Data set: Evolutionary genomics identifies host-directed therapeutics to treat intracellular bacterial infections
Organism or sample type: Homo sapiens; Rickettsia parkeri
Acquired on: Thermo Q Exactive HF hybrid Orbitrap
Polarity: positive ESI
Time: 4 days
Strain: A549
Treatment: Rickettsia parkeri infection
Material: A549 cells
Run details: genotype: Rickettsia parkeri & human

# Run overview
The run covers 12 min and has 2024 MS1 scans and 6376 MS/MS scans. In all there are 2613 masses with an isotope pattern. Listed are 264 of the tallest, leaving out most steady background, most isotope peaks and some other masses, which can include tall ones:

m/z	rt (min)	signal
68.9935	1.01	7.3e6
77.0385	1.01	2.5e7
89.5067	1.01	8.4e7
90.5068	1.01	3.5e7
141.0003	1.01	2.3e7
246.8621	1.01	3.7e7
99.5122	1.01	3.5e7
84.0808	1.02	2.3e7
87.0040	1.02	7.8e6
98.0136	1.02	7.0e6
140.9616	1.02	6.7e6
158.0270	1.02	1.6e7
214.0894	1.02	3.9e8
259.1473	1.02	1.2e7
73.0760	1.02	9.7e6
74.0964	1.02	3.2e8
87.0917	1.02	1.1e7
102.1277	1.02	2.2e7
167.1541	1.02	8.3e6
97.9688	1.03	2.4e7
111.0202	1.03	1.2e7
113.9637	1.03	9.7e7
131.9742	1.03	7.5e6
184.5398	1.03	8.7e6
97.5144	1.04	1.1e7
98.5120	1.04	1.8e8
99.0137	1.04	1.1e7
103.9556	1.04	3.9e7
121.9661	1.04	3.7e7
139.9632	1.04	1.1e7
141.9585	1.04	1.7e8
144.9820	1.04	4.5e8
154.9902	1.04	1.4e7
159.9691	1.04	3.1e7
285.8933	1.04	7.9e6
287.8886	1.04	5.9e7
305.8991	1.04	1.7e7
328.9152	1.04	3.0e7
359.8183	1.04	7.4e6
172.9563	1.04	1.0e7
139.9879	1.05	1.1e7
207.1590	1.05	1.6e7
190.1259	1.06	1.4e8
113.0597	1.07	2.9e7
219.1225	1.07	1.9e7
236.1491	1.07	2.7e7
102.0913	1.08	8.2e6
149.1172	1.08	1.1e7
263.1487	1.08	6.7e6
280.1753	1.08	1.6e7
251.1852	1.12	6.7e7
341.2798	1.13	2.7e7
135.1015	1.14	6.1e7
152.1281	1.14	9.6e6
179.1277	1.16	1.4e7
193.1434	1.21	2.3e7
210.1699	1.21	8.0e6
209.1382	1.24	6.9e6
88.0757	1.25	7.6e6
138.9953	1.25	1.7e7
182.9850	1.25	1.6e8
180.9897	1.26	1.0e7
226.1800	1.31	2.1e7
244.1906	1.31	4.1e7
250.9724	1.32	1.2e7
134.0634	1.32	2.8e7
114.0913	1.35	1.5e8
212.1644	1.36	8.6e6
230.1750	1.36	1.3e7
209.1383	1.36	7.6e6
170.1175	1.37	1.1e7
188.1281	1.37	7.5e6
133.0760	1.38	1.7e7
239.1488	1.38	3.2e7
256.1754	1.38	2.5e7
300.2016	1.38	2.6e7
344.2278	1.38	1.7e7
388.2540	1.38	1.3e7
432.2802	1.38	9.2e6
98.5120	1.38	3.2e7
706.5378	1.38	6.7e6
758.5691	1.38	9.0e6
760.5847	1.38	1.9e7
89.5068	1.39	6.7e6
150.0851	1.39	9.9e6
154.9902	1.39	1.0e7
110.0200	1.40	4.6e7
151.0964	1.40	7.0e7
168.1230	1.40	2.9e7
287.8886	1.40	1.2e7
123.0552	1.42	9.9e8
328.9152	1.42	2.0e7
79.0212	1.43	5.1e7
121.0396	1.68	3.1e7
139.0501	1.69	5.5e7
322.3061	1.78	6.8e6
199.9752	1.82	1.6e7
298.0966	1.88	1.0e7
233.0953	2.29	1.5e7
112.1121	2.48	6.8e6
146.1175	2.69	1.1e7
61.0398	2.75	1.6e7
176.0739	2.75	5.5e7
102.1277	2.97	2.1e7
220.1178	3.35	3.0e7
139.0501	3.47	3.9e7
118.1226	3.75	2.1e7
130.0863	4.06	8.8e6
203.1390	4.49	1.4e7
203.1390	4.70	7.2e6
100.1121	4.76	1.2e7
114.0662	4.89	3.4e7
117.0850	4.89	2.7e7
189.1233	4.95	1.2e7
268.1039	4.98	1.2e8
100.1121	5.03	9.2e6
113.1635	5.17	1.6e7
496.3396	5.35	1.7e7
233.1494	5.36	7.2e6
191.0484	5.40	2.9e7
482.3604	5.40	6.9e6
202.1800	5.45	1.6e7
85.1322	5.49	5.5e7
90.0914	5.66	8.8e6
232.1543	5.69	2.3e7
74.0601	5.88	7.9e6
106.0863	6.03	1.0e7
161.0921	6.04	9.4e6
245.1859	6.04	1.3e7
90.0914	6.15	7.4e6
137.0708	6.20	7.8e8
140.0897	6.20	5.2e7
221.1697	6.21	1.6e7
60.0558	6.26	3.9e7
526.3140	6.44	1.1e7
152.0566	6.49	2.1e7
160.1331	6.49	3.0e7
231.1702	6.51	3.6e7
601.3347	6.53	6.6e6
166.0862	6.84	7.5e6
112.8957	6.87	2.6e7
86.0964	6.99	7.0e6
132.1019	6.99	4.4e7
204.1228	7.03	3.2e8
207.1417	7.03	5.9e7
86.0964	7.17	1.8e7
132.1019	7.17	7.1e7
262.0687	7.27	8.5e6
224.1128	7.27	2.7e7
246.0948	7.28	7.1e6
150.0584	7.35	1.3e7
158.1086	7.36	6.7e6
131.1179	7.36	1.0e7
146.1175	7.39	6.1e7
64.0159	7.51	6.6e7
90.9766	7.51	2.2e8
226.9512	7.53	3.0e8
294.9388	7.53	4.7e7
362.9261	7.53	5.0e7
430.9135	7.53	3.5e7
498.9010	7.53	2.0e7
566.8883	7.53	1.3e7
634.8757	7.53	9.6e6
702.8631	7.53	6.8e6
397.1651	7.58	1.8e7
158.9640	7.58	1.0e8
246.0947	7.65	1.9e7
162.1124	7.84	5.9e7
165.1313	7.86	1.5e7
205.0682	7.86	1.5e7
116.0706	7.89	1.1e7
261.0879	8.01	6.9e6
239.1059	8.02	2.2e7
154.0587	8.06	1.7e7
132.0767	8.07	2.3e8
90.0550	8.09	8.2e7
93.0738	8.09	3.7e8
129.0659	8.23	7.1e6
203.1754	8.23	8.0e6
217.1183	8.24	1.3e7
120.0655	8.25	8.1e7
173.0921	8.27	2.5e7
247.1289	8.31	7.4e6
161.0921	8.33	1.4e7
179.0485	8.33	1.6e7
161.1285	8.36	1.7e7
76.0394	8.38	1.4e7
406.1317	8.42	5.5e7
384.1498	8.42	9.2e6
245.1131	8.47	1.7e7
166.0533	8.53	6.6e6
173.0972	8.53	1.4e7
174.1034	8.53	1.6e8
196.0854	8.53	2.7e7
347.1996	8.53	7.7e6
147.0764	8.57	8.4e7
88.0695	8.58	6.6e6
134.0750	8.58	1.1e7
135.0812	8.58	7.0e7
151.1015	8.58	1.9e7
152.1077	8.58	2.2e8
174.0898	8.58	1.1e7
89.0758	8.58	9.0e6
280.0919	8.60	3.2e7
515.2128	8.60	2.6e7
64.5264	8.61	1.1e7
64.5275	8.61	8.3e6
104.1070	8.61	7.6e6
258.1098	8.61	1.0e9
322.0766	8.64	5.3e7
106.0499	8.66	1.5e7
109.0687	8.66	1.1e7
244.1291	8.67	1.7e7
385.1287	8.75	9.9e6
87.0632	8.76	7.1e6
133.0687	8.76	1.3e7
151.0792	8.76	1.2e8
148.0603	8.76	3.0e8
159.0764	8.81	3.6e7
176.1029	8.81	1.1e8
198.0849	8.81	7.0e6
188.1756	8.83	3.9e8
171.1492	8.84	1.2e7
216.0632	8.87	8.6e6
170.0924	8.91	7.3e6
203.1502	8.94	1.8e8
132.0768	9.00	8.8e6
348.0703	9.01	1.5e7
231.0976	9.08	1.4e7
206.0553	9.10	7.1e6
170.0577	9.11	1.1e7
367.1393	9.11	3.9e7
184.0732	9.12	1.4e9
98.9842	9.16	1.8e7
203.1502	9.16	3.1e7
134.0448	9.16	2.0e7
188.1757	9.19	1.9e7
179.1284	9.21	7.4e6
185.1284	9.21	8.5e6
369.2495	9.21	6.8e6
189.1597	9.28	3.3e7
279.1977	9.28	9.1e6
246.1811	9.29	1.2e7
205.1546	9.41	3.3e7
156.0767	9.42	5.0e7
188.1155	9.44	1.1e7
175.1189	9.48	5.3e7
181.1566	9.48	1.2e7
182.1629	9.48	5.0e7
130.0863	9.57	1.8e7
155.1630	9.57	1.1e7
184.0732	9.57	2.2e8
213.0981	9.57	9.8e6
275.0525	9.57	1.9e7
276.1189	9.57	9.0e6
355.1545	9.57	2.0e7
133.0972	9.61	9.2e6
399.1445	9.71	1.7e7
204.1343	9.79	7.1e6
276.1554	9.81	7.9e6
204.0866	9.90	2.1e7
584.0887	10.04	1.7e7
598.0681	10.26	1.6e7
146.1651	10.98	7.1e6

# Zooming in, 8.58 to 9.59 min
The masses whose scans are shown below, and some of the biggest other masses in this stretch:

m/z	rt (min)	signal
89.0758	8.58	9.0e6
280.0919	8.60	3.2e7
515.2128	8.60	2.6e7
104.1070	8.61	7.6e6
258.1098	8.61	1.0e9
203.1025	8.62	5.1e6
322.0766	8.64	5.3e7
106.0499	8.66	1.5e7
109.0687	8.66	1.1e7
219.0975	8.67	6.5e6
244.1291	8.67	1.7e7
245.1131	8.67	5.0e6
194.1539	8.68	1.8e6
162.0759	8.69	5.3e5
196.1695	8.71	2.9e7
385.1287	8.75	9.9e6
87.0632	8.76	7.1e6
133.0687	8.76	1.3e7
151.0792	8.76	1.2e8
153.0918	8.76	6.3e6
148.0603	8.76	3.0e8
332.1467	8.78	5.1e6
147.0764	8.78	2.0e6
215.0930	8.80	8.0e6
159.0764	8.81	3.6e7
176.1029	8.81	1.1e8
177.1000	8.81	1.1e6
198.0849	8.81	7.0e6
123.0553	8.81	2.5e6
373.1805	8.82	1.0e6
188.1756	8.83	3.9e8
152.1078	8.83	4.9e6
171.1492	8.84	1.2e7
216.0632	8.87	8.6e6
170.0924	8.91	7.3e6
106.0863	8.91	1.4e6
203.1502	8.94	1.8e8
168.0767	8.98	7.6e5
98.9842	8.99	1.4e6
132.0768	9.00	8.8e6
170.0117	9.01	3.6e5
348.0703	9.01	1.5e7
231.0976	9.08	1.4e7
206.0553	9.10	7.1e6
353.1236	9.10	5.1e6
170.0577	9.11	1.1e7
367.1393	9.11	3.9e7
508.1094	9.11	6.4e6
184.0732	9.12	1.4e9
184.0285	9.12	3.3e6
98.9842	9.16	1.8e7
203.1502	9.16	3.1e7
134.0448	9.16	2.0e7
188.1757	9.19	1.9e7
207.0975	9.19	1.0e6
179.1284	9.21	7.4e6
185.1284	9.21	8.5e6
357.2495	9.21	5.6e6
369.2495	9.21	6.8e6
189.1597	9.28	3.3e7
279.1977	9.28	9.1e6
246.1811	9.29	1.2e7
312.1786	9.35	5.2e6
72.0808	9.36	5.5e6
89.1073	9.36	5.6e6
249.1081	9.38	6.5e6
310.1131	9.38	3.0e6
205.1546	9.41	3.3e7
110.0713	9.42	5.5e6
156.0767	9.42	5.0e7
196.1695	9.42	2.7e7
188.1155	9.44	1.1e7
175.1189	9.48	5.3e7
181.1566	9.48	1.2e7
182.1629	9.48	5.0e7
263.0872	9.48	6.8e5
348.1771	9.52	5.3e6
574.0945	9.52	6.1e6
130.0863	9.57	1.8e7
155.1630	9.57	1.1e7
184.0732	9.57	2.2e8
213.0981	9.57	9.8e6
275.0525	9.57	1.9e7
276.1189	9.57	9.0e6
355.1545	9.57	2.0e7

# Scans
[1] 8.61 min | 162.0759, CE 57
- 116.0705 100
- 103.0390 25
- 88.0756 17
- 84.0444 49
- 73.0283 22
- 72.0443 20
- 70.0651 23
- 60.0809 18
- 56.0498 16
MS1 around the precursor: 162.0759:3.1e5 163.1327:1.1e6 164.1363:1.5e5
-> Ion C6H12NO4+, likely [M+H]+ of C6H11NO4; structure open. Confidence 0.93.
Fragment ions:
  56.0498 = C3H6N+
  60.0809 = C3H10N+
  70.0651 = C4H8N+
  72.0443 = C3H6NO+
  73.0283 = C3H5O2+
  84.0444 = C4H6NO+
  88.0756 = C4H10NO+
  103.0390 = C4H7O3+
  116.0705 = C5H10NO2+

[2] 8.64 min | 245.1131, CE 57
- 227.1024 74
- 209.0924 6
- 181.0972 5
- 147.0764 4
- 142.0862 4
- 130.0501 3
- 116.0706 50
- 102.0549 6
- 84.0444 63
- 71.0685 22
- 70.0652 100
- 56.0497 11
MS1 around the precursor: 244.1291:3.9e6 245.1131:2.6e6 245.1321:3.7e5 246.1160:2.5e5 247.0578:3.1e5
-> [M+H]+ of C10H16N2O5; a weak lead is Glu-Pro, NC(CCC(=O)O)C(=O)N1CCCC1C(=O)O or something close to it. Confidence 0.67. Likely class: Carboxylic acids and derivatives.
Fragment ions:
  56.0497 = C3H6N+
  70.0652 = C4H8N+
  84.0444 = C4H6NO+
  102.0549 = C4H8NO2+
  116.0706 = C5H10NO2+
  147.0764 = C5H11N2O3+
  181.0972 = C9H13N2O2+
  209.0924 = C10H13N2O3+
  227.1024 = C10H15N2O4+

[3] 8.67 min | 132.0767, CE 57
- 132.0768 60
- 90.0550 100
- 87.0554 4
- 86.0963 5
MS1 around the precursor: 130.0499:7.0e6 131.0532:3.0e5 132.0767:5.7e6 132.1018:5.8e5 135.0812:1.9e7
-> [M+H]+ of C4H9N3O2, probably Creatine, CN(CC(=O)O)C(=N)N. Confidence 0.85. Likely class: Carboxylic acids and derivatives.
Structure candidates for C4H9N3O2 [M+H]+, most likely first:
  Creatine, CN(CC(=O)O)C(=N)N: 0.85
  something else: 0.15
Fragment ions:
  90.0550 = C3H8NO2+
  132.0768 = precursor

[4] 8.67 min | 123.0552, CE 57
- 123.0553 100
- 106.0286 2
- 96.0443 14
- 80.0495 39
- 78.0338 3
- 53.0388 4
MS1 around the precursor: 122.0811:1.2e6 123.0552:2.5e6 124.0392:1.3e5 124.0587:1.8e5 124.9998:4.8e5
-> C6H6N2O, seen as [M+H]+. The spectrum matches Nicotinamide, NC(=O)c1cccnc1 (MSI level 2). Compound class: Pyridines and derivatives.
Fragment ions:
  53.0388 = C4H5+
  78.0338 = C5H4N+
  80.0495 = C5H6N+
  96.0443 = C5H6NO+
  106.0286 = C6H4NO+
  123.0553 = precursor

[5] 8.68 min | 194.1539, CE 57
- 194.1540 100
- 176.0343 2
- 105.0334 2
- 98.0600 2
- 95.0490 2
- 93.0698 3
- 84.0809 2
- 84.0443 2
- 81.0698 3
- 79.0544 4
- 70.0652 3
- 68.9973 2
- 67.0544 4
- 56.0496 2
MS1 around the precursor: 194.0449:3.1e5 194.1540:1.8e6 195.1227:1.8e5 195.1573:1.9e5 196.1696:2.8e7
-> Ion C12H20NO+, likely [M+H]+ of C12H19NO; structure open. Confidence 0.83.
Structure candidates for C12H19NO [M+H]+, most likely first:
  1-azatricyclo[7.3.1.05,13]tridecan-2-one, O=C1CCC2CCCC3CCCN1C32: 0.15
  4-methyl-9-azatricyclo[7.3.0.03,5]dodecan-8-one, CC1C2CCC(=O)N3CCCC3CC12: 0.06
  C=CCC1CCCC(=O)N2CCCC12: 0.05
  something else: 0.74
Fragment ions:
  56.0496 = C3H6N+
  67.0544 = C5H7+
  70.0652 = C4H8N+
  79.0544 = C6H7+
  81.0698 = C6H9+
  84.0443 = C4H6NO+
  84.0809 = C5H10N+
  93.0698 = C7H9+
  95.0490 = C6H7O+
  98.0600 = C5H8NO+
  105.0334 = C7H5O+
  194.1540 = precursor

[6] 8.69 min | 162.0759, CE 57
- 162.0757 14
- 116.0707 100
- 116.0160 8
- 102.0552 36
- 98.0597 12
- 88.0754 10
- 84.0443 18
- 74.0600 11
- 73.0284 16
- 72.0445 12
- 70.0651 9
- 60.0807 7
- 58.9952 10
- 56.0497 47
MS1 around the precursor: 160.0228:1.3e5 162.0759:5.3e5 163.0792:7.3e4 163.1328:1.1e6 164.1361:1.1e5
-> Ion C6H12NO4+, likely [M+H]+ of C6H11NO4; structure open. Confidence 0.97. Likely class: Carboxylic acids and derivatives.
Fragment ions:
  56.0497 = C3H6N+
  60.0807 = C3H10N+
  70.0651 = C4H8N+
  72.0445 = C3H6NO+
  73.0284 = C3H5O2+
  74.0600 = C3H8NO+
  84.0443 = C4H6NO+
  88.0754 = C4H10NO+
  98.0597 = C5H8NO+
  102.0552 = C4H8NO2+
  116.0707 = C5H10NO2+
  162.0757 = precursor

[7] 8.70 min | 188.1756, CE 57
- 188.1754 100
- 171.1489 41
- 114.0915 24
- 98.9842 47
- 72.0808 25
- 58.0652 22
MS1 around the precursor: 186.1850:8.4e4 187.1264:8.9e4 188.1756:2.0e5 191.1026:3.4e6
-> [M+H]+ of C9H21N3O, probably N8-Acetylspermidine, CC(=O)NCCCCNCCCN. Confidence 0.73. Likely class: Carboximidic acids and derivatives.
Structure candidates for C9H21N3O [M+H]+, most likely first:
  N8-Acetylspermidine, CC(=O)NCCCCNCCCN: 0.73
  something else: 0.27
Fragment ions:
  58.0652 = C3H8N+
  72.0808 = C4H10N+
  114.0915 = C6H12NO+
  171.1489 = C9H19N2O+
  188.1754 = precursor

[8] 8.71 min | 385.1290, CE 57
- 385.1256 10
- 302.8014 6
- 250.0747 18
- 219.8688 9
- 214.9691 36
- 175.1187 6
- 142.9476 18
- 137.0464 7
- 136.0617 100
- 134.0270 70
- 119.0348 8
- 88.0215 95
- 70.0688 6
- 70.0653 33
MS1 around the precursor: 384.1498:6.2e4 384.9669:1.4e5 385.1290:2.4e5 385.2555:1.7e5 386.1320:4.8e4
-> Tentative: S-adenosylhomocysteine (C14H20N6O5S, [M+H]+), Nc1ncnc2c1ncn2C1OC(CSCCC(N)C(=O)O)C(O)C1O, or a close isomer. Belongs to 5-deoxyribonucleosides.
Fragment ions:
  88.0215 = C3H6NS+
  134.0270 = C4H8NO2S+
  136.0617 = C5H6N5+
  137.0464 = C5H5N4O+
  250.0747 = C9H16NO5S+
  385.1256 = precursor

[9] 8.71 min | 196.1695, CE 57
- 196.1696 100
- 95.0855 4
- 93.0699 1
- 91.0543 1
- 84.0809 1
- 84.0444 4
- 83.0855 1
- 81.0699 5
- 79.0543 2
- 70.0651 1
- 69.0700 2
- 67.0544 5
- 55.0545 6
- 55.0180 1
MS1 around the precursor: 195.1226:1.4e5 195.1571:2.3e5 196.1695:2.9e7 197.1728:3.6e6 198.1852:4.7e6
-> Ion C12H22NO+, likely [M+H]+ of C12H21NO; structure open. Confidence 0.75.
Structure candidates for C12H21NO [M+H]+, most likely first:
  5-[(E)-oct-1-enyl]pyrrolidin-2-one, CCCCCCC=CC1CCC(=O)N1: 0.16
  something else: 0.84
Fragment ions:
  55.0180 = C3H3O+
  55.0545 = C4H7+
  67.0544 = C5H7+
  69.0700 = C5H9+
  70.0651 = C4H8N+
  79.0543 = C6H7+
  81.0699 = C6H9+
  83.0855 = C6H11+
  84.0444 = C4H6NO+
  84.0809 = C5H10N+
  91.0543 = C7H7+
  93.0699 = C7H9+
  95.0855 = C7H11+
  196.1696 = precursor

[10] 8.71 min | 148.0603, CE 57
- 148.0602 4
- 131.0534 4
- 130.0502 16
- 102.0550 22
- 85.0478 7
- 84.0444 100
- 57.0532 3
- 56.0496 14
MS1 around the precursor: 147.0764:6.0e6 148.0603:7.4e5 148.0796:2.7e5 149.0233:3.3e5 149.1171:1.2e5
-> Putatively glutamic acid (C5H9NO4, [M+H]+): NC(CCC(=O)O)C(=O)O. Class: Carboxylic acids and derivatives.
Fragment ions:
  56.0496 = C3H6N+
  84.0444 = C4H6NO+
  102.0550 = C4H8NO2+
  130.0502 = C5H8NO3+
  148.0602 = precursor

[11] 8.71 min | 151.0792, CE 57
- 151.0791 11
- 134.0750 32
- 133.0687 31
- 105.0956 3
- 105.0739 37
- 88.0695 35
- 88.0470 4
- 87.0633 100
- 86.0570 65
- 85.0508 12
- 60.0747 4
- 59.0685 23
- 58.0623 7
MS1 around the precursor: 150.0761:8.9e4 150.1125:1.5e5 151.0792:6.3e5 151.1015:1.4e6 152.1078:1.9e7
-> Precursor loses H2O to 133.0687, CH2O2 to 105.0739, CH2O2 + H2O to 87.0633. No formula scored well. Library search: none. The spectrum may be mixed.

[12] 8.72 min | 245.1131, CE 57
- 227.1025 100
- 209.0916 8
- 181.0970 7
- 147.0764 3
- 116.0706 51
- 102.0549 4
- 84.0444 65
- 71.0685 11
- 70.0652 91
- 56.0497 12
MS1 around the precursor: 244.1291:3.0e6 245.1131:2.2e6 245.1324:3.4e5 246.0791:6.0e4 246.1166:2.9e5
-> [M+H]+ of C10H16N2O5; a weak lead is Glu-Pro, NC(CCC(=O)O)C(=O)N1CCCC1C(=O)O or something close to it. Confidence 0.68. Likely class: Carboxylic acids and derivatives.
Fragment ions:
  56.0497 = C3H6N+
  70.0652 = C4H8N+
  84.0444 = C4H6NO+
  102.0549 = C4H8NO2+
  116.0706 = C5H10NO2+
  181.0970 = C9H13N2O2+
  209.0916 = C10H13N2O3+
  227.1025 = C10H15N2O4+

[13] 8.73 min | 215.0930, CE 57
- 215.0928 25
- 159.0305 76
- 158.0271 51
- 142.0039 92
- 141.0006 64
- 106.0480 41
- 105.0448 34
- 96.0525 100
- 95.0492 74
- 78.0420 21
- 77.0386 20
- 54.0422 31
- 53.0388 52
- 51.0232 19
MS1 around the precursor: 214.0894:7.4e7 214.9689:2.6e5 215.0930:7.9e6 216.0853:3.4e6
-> Precursor loses C4H8 to 159.0305. By mass alone: 105.0448 C6H5N2+, 95.0492 C6H7O+, 77.0386 C6H5+, 53.0388 C4H5+, 51.0232 C4H3+. No formula scored well. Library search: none.

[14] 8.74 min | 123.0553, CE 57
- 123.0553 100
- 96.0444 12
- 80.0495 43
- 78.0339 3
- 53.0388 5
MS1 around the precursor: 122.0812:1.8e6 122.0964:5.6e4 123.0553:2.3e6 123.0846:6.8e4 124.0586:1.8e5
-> Level 2: Nicotinamide | C6H6N2O | [M+H]+ | NC(=O)c1cccnc1. (Pyridines and derivatives).
Fragment ions:
  53.0388 = C4H5+
  78.0339 = C5H4N+
  80.0495 = C5H6N+
  96.0444 = C5H6NO+
  123.0553 = precursor

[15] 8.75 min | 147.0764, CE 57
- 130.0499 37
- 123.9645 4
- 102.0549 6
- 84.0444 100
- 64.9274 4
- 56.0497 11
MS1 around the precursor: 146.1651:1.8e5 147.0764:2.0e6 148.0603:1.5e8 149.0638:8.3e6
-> Glutamine, NC(=O)CCC(N)C(=O)O; C5H10N2O3, [M+H]+. No standard was run. Confidence 0.92. Likely class: Carboxylic acids and derivatives.
Structure candidates for C5H10N2O3 [M+H]+, most likely first:
  Glutamine, NC(=O)CCC(N)C(=O)O: 0.92
  something else: 0.08
Fragment ions:
  56.0497 = C3H6N+
  84.0444 = C4H6NO+
  102.0549 = C4H8NO2+
  130.0499 = C5H8NO3+

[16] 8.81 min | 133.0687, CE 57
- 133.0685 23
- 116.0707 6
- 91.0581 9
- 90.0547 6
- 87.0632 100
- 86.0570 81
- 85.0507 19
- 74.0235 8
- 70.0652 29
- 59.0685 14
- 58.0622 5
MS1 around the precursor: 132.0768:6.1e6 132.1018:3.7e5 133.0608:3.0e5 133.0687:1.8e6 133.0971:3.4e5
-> Precursor loses CH2O2 to 87.0632, C2H2O3 to 59.0685. By mass alone: 70.0652 C4H8N+. Possible markers: 70.0652 (proline immonium). No formula scored well. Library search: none.

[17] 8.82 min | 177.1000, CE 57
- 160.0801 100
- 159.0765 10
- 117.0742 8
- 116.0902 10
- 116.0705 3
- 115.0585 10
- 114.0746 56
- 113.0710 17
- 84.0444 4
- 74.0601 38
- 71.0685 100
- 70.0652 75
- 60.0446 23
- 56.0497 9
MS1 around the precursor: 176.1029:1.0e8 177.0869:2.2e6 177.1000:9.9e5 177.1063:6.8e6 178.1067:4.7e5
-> By mass alone: 113.0710 C5H9N2O+, 74.0601 C3H8NO+, 70.0652 C4H8N+, 60.0446 C2H6NO+, 56.0497 C3H6N+. Possible markers: 70.0652 (proline immonium). No formula scored well. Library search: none. The spectrum may be mixed.

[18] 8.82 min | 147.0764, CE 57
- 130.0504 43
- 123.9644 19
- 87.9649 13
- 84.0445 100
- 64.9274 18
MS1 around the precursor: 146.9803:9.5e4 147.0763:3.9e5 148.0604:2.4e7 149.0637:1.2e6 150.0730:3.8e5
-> [M+H]+ of C5H10N2O3, probably Glutamine, NC(=O)CCC(N)C(=O)O. Confidence 0.88.
Structure candidates for C5H10N2O3 [M+H]+, most likely first:
  Glutamine, NC(=O)CCC(N)C(=O)O: 0.88
  something else: 0.12
Fragment ions:
  84.0445 = C4H6NO+
  130.0504 = C5H8NO3+

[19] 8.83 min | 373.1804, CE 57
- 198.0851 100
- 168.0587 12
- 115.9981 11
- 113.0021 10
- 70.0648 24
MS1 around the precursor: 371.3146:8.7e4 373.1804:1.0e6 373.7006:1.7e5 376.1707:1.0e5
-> [2M+Na]+ of C6H13N3O3, probably Citrulline, NC(=O)NCCCC(N)C(=O)O. Confidence 0.72. Likely class: Carboxylic acids and derivatives. This ion alone may not settle the call.
Fragment ions:
  70.0648 = C4H8N+
  115.9981 = C3H2NO4+
  198.0851 = C6H13N3NaO3+

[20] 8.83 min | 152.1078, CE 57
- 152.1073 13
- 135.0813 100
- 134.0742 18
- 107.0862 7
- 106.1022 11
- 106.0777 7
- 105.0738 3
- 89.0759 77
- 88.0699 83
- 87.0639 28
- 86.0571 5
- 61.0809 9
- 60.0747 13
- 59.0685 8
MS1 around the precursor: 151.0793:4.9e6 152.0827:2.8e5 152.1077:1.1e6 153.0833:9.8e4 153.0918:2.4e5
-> Precursor loses NH3 to 135.0813, CH2O2 to 106.1022. No formula scored well. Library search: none.

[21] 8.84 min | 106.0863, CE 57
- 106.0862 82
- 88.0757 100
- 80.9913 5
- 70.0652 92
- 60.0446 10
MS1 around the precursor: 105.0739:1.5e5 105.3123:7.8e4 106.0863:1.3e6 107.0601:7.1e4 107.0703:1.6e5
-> [M+H]+ of C4H11NO2; best candidate, uncertain: Diethanolamine, OCCNCCO. Confidence 0.60. Likely class: Organonitrogen compounds.
Structure candidates for C4H11NO2 [M+H]+, most likely first:
  Diethanolamine, OCCNCCO: 0.60
  something else: 0.40
Fragment ions:
  60.0446 = C2H6NO+
  70.0652 = C4H8N+
  88.0757 = C4H10NO+
  106.0862 = precursor

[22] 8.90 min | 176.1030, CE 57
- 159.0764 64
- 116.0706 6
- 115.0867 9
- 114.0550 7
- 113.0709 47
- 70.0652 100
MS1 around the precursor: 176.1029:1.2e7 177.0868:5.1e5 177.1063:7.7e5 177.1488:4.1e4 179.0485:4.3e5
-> Comes out with scan 19, and the two masses fit one molecule, C6H13N3O3, as [2M+Na]+ there and [M+H]+ here. Citrulline, C6H13N3O3, [M+H]+, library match (level 2). SMILES NC(=O)NCCCC(N)C(=O)O. Belongs to Organic acids and derivatives > Carboxylic acids and derivatives.
Fragment ions:
  70.0652 = C4H8N+
  113.0709 = C5H9N2O+
  114.0550 = C5H8NO2+
  115.0867 = C5H11N2O+
  116.0706 = C5H10NO2+
  159.0764 = C6H11N2O3+

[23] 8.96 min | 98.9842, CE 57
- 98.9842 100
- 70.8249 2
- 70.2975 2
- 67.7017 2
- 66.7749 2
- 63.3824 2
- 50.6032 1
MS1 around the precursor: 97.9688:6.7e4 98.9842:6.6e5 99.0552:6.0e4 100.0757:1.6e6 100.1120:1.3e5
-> The ion is H4O4P+. Possibly formed in the source.

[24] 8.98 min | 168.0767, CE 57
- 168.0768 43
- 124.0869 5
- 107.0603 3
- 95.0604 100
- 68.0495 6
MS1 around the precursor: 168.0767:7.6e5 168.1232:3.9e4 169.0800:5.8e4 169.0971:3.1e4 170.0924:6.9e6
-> [M+H]+ of C7H9N3O2, probably Spinacine, O=C(O)C1Cc2[nH]cnc2CN1. Confidence 0.86. Likely class: Carboxylic acids and derivatives.
Structure candidates for C7H9N3O2 [M+H]+, most likely first:
  Spinacine, O=C(O)C1Cc2[nH]cnc2CN1: 0.86
  something else: 0.14
Fragment ions:
  68.0495 = C4H6N+
  95.0604 = C5H7N2+
  124.0869 = C6H10N3+
  168.0768 = precursor

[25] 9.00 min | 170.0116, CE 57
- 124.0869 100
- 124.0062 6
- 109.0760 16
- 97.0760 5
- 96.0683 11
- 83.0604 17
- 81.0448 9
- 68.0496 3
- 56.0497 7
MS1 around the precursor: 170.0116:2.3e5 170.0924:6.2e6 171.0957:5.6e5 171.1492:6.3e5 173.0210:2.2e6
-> By mass alone: 81.0448 C4H5N2+. No formula scored well. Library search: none. The spectrum may be mixed.

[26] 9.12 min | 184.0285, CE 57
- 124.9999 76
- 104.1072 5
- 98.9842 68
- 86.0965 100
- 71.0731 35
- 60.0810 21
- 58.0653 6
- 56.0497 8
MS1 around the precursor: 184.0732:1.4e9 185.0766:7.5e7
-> By mass alone: 60.0810 C3H10N+, 58.0653 C3H8N+, 56.0497 C3H6N+. No formula scored well. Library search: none. The spectrum may be mixed.

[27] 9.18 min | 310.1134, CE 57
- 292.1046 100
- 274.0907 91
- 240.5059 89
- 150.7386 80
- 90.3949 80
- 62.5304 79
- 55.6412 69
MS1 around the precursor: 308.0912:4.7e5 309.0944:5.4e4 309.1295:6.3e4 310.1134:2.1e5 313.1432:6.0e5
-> The ion is C11H20NO9+. This scan alone may not settle the call. Much of the strong signal is not assigned to this ion.

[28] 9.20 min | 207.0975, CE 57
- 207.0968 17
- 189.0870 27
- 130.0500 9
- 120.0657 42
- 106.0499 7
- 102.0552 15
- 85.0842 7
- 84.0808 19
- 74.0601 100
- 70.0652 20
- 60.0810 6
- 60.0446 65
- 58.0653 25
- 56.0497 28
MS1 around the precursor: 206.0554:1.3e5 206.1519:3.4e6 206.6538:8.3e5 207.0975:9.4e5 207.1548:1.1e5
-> [M+H]+ of C7H14N2O5; probably Serinylthreonine, CC(O)C(NC(=O)C(N)CO)C(=O)O or a near isomer. Confidence 0.70. Likely class: Carboxylic acids and derivatives. The spectrum may be mixed.
Fragment ions:
  56.0497 = C3H6N+
  58.0653 = C3H8N+
  60.0446 = C2H6NO+
  60.0810 = C3H10N+
  70.0652 = C4H8N+
  74.0601 = C3H8NO+
  84.0808 = C5H10N+
  102.0552 = C4H8NO2+
  106.0499 = C3H8NO3+
  120.0657 = C4H10NO3+
  130.0500 = C5H8NO3+
  189.0870 = C7H13N2O4+
  207.0968 = precursor

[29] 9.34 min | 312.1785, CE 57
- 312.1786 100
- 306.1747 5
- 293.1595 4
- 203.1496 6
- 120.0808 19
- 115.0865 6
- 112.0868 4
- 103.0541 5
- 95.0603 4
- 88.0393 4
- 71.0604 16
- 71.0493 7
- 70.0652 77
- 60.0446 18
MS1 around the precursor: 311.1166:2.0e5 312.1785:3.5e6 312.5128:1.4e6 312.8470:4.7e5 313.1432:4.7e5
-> Reads as multiply charged ion. This ion alone may not settle the call. Confidence 0.90.

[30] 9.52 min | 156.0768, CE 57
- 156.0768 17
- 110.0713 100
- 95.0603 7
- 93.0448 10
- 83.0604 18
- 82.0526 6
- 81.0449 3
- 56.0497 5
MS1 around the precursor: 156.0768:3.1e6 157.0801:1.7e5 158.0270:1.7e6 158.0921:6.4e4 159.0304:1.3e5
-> [M+H]+, C6H9N3O2, NC(Cc1c[nH]cn1)C(=O)O, histidine [level 2] Stereochemistry is not determined. (Organic acids and derivatives > Carboxylic acids and derivatives).
Fragment ions:
  56.0497 = C3H6N+
  81.0449 = C4H5N2+
  83.0604 = C4H7N2+
  93.0448 = C5H5N2+
  95.0603 = C5H7N2+
  110.0713 = C5H8N3+ histidine immonium
  156.0768 = precursor

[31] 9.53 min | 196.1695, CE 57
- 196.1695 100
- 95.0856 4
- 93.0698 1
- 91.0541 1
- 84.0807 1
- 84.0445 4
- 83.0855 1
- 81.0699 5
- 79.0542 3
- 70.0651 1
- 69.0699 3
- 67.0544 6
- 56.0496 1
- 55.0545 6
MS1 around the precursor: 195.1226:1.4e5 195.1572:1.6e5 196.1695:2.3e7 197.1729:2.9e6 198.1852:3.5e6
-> Ion C12H22NO+, likely [M+H]+ of C12H21NO; structure open. Confidence 0.75.
Structure candidates for C12H21NO [M+H]+, most likely first:
  5-[(E)-oct-1-enyl]pyrrolidin-2-one, CCCCCCC=CC1CCC(=O)N1: 0.16
  something else: 0.84
Fragment ions:
  55.0545 = C4H7+
  56.0496 = C3H6N+
  67.0544 = C5H7+
  69.0699 = C5H9+
  70.0651 = C4H8N+
  79.0542 = C6H7+
  81.0699 = C6H9+
  83.0855 = C6H11+
  84.0445 = C4H6NO+
  84.0807 = C5H10N+
  91.0541 = C7H7+
  93.0698 = C7H9+
  95.0856 = C7H11+
  196.1695 = precursor

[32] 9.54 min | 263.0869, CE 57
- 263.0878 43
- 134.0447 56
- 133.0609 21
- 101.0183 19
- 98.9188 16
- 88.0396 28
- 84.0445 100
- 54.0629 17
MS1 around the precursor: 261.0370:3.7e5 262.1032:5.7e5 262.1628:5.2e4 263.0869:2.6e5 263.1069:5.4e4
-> Ion C9H15N2O7+, likely [M+H]+ of C9H14N2O7; structure open. Confidence 0.93. Likely class: Carboxylic acids and derivatives.
Structure candidates for C9H14N2O7 [M+H]+, most likely first:
  Glutamylaspartate, NC(CCC(=O)NC(CC(=O)O)C(=O)O)C(=O)O: 0.46
  NC(CCC(=O)O)C(=O)NC(CC(=O)O)C(=O)O: 0.08
  something else: 0.46
Fragment ions:
  84.0445 = C4H6NO+
  88.0396 = C3H6NO2+
  133.0609 = C4H9N2O3+
  134.0447 = C4H8NO4+
  263.0878 = precursor

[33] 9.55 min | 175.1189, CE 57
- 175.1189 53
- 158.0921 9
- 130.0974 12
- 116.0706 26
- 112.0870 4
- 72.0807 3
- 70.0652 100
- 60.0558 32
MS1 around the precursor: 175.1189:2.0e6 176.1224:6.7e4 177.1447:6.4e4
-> C6H14N4O2, seen as [M+H]+. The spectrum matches Arginine, N=C(N)NCCCC(N)C(=O)O (MSI level 2). Belongs to Organic acids and derivatives > Carboxylic acids and derivatives.
Fragment ions:
  70.0652 = C4H8N+
  72.0807 = C4H10N+
  112.0870 = C5H10N3+
  116.0706 = C5H10NO2+
  130.0974 = C5H12N3O+
  158.0921 = C6H12N3O2+
  175.1189 = precursor

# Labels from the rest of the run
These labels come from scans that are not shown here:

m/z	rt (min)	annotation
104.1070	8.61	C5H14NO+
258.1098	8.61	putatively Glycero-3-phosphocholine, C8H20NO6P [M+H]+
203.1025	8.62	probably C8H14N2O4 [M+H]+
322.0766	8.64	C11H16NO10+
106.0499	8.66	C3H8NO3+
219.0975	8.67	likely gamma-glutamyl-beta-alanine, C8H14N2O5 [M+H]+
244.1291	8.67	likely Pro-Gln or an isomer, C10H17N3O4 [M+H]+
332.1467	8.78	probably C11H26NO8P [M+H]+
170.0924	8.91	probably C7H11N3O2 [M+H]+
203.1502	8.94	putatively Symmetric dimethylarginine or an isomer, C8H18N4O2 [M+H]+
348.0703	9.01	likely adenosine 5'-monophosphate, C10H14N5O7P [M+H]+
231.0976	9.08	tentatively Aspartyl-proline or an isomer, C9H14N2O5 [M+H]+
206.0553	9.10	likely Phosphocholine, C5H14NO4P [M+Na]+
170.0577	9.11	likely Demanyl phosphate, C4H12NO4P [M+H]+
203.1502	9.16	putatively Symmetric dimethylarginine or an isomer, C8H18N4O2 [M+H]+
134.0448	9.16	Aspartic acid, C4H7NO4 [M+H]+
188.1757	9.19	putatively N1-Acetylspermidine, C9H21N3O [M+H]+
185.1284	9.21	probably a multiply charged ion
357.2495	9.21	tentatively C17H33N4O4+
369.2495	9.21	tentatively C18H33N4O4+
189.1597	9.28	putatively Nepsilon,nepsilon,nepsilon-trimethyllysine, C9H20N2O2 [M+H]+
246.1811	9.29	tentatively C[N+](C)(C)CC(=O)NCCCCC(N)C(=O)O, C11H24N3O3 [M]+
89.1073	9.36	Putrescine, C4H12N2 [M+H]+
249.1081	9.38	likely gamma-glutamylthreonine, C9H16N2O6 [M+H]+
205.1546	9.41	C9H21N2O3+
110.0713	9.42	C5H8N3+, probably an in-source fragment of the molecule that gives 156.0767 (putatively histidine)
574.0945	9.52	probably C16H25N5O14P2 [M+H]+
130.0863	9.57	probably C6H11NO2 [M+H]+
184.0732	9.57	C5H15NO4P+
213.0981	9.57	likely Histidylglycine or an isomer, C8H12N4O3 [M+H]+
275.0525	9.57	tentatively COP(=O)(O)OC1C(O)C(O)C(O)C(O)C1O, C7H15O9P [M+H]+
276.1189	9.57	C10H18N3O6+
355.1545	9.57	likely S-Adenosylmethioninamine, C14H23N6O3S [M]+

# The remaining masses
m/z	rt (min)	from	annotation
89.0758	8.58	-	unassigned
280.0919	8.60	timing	probably [M+Na]+ of the molecule that gives 258.1098 (putatively Glycero-3-phosphocholine)
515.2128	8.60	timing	probably [2M+H]+ of the molecule that gives 258.1098 (putatively Glycero-3-phosphocholine)
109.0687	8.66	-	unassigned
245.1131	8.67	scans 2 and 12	tentatively Glu-Pro or an isomer, C10H16N2O5 [M+H]+
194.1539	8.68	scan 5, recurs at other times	probably C12H19NO [M+H]+ (perhaps background, or a peak's tail)
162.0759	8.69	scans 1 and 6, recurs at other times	probably C6H11NO4 [M+H]+ (perhaps background, or a peak's tail)
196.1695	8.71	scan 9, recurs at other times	probably C12H21NO [M+H]+ (perhaps background, or a peak's tail)
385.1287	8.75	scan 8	tentatively S-adenosylhomocysteine or an isomer, C14H20N6O5S [M+H]+
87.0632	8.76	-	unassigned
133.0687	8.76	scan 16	unassigned
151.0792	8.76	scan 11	unassigned
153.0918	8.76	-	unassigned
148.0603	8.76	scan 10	putatively glutamic acid, C5H9NO4 [M+H]+
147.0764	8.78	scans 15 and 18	Glutamine, C5H10N2O3 [M+H]+
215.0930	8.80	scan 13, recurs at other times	unassigned (perhaps background, or a peak's tail)
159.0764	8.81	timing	probably [M+H-NH3]+ of the molecule that gives 176.1029 (putatively Citrulline)
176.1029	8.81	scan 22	putatively Citrulline, C6H13N3O3 [M+H]+
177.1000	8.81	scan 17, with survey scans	probably an isotope peak of 176.1029
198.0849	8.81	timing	probably [M+Na]+ of the molecule that gives 176.1029 (putatively Citrulline)
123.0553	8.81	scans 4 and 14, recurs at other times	putatively Nicotinamide, C6H6N2O [M+H]+ (perhaps background, or a peak's tail)
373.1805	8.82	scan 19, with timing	probably [2M+Na]+ of the molecule that gives 176.1029 (putatively Citrulline)
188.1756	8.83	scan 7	likely N8-Acetylspermidine, C9H21N3O [M+H]+
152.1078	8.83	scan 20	unassigned
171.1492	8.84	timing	probably [M+H-NH3]+ of the molecule that gives 188.1756 (likely N8-Acetylspermidine)
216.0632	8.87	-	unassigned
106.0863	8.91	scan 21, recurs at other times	tentatively Diethanolamine, C4H11NO2 [M+H]+, usually a lab contaminant (perhaps background, or a peak's tail)
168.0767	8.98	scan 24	likely Spinacine, C7H9N3O2 [M+H]+
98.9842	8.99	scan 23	probably H4O4P+
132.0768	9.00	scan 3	likely Creatine, C4H9N3O2 [M+H]+
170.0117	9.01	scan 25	unassigned
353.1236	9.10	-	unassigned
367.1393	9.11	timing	probably [2M+H]+ of the molecule that gives 206.0553 (likely Phosphocholine)
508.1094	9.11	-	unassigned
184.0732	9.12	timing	probably [M+H]+ of the molecule that gives 206.0553 (likely Phosphocholine)
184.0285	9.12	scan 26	unassigned
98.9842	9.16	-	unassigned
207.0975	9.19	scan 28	likely Serinylthreonine or an isomer, C7H14N2O5 [M+H]+ (the spectrum may be mixed)
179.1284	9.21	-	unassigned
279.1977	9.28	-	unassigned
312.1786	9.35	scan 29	probably a multiply charged ion
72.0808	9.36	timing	probably [M+H-NH3]+ of the molecule that gives 89.1073 (Putrescine)
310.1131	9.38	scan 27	probably C11H20NO9+ (the spectrum may be mixed)
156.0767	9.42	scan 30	putatively histidine, C6H9N3O2 [M+H]+
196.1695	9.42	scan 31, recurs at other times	probably C12H21NO [M+H]+ (perhaps background, or a peak's tail)
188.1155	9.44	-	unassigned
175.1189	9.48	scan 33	putatively Arginine, C6H14N4O2 [M+H]+
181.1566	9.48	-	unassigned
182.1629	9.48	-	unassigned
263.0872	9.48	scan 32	probably C9H14N2O7 [M+H]+
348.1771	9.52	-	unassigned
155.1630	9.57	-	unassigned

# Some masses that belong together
- At 8.61 min, 3 masses probably come from one molecule, putatively Glycero-3-phosphocholine (C8H20NO6P): 258.1098 [M+H]+, 280.0919 [M+Na]+ and 515.2128 [2M+H]+.
- At 8.81 min, 4 masses probably come from one molecule, putatively Citrulline (C6H13N3O3): 176.1029 [M+H]+, 198.0849 [M+Na]+, 373.1805 [2M+Na]+ and 159.0764 [M+H-NH3]+.
- At 8.83 min, 2 masses probably come from one molecule, likely N8-Acetylspermidine (C9H21N3O): 188.1756 [M+H]+ and 171.1492 [M+H-NH3]+.
- At 9.10 min, 3 masses probably come from one molecule, likely Phosphocholine (C5H14NO4P): 206.0553 [M+Na]+, 184.0732 [M+H]+ and 367.1393 [2M+H]+.
- At 9.36 min, 2 masses probably come from one molecule, Putrescine (C4H12N2): 89.1073 [M+H]+ and 72.0808 [M+H-NH3]+.
- At 9.42 min, 2 masses probably come from one molecule, putatively histidine (C6H9N3O2): 156.0767 [M+H]+ and 110.0713 fragment.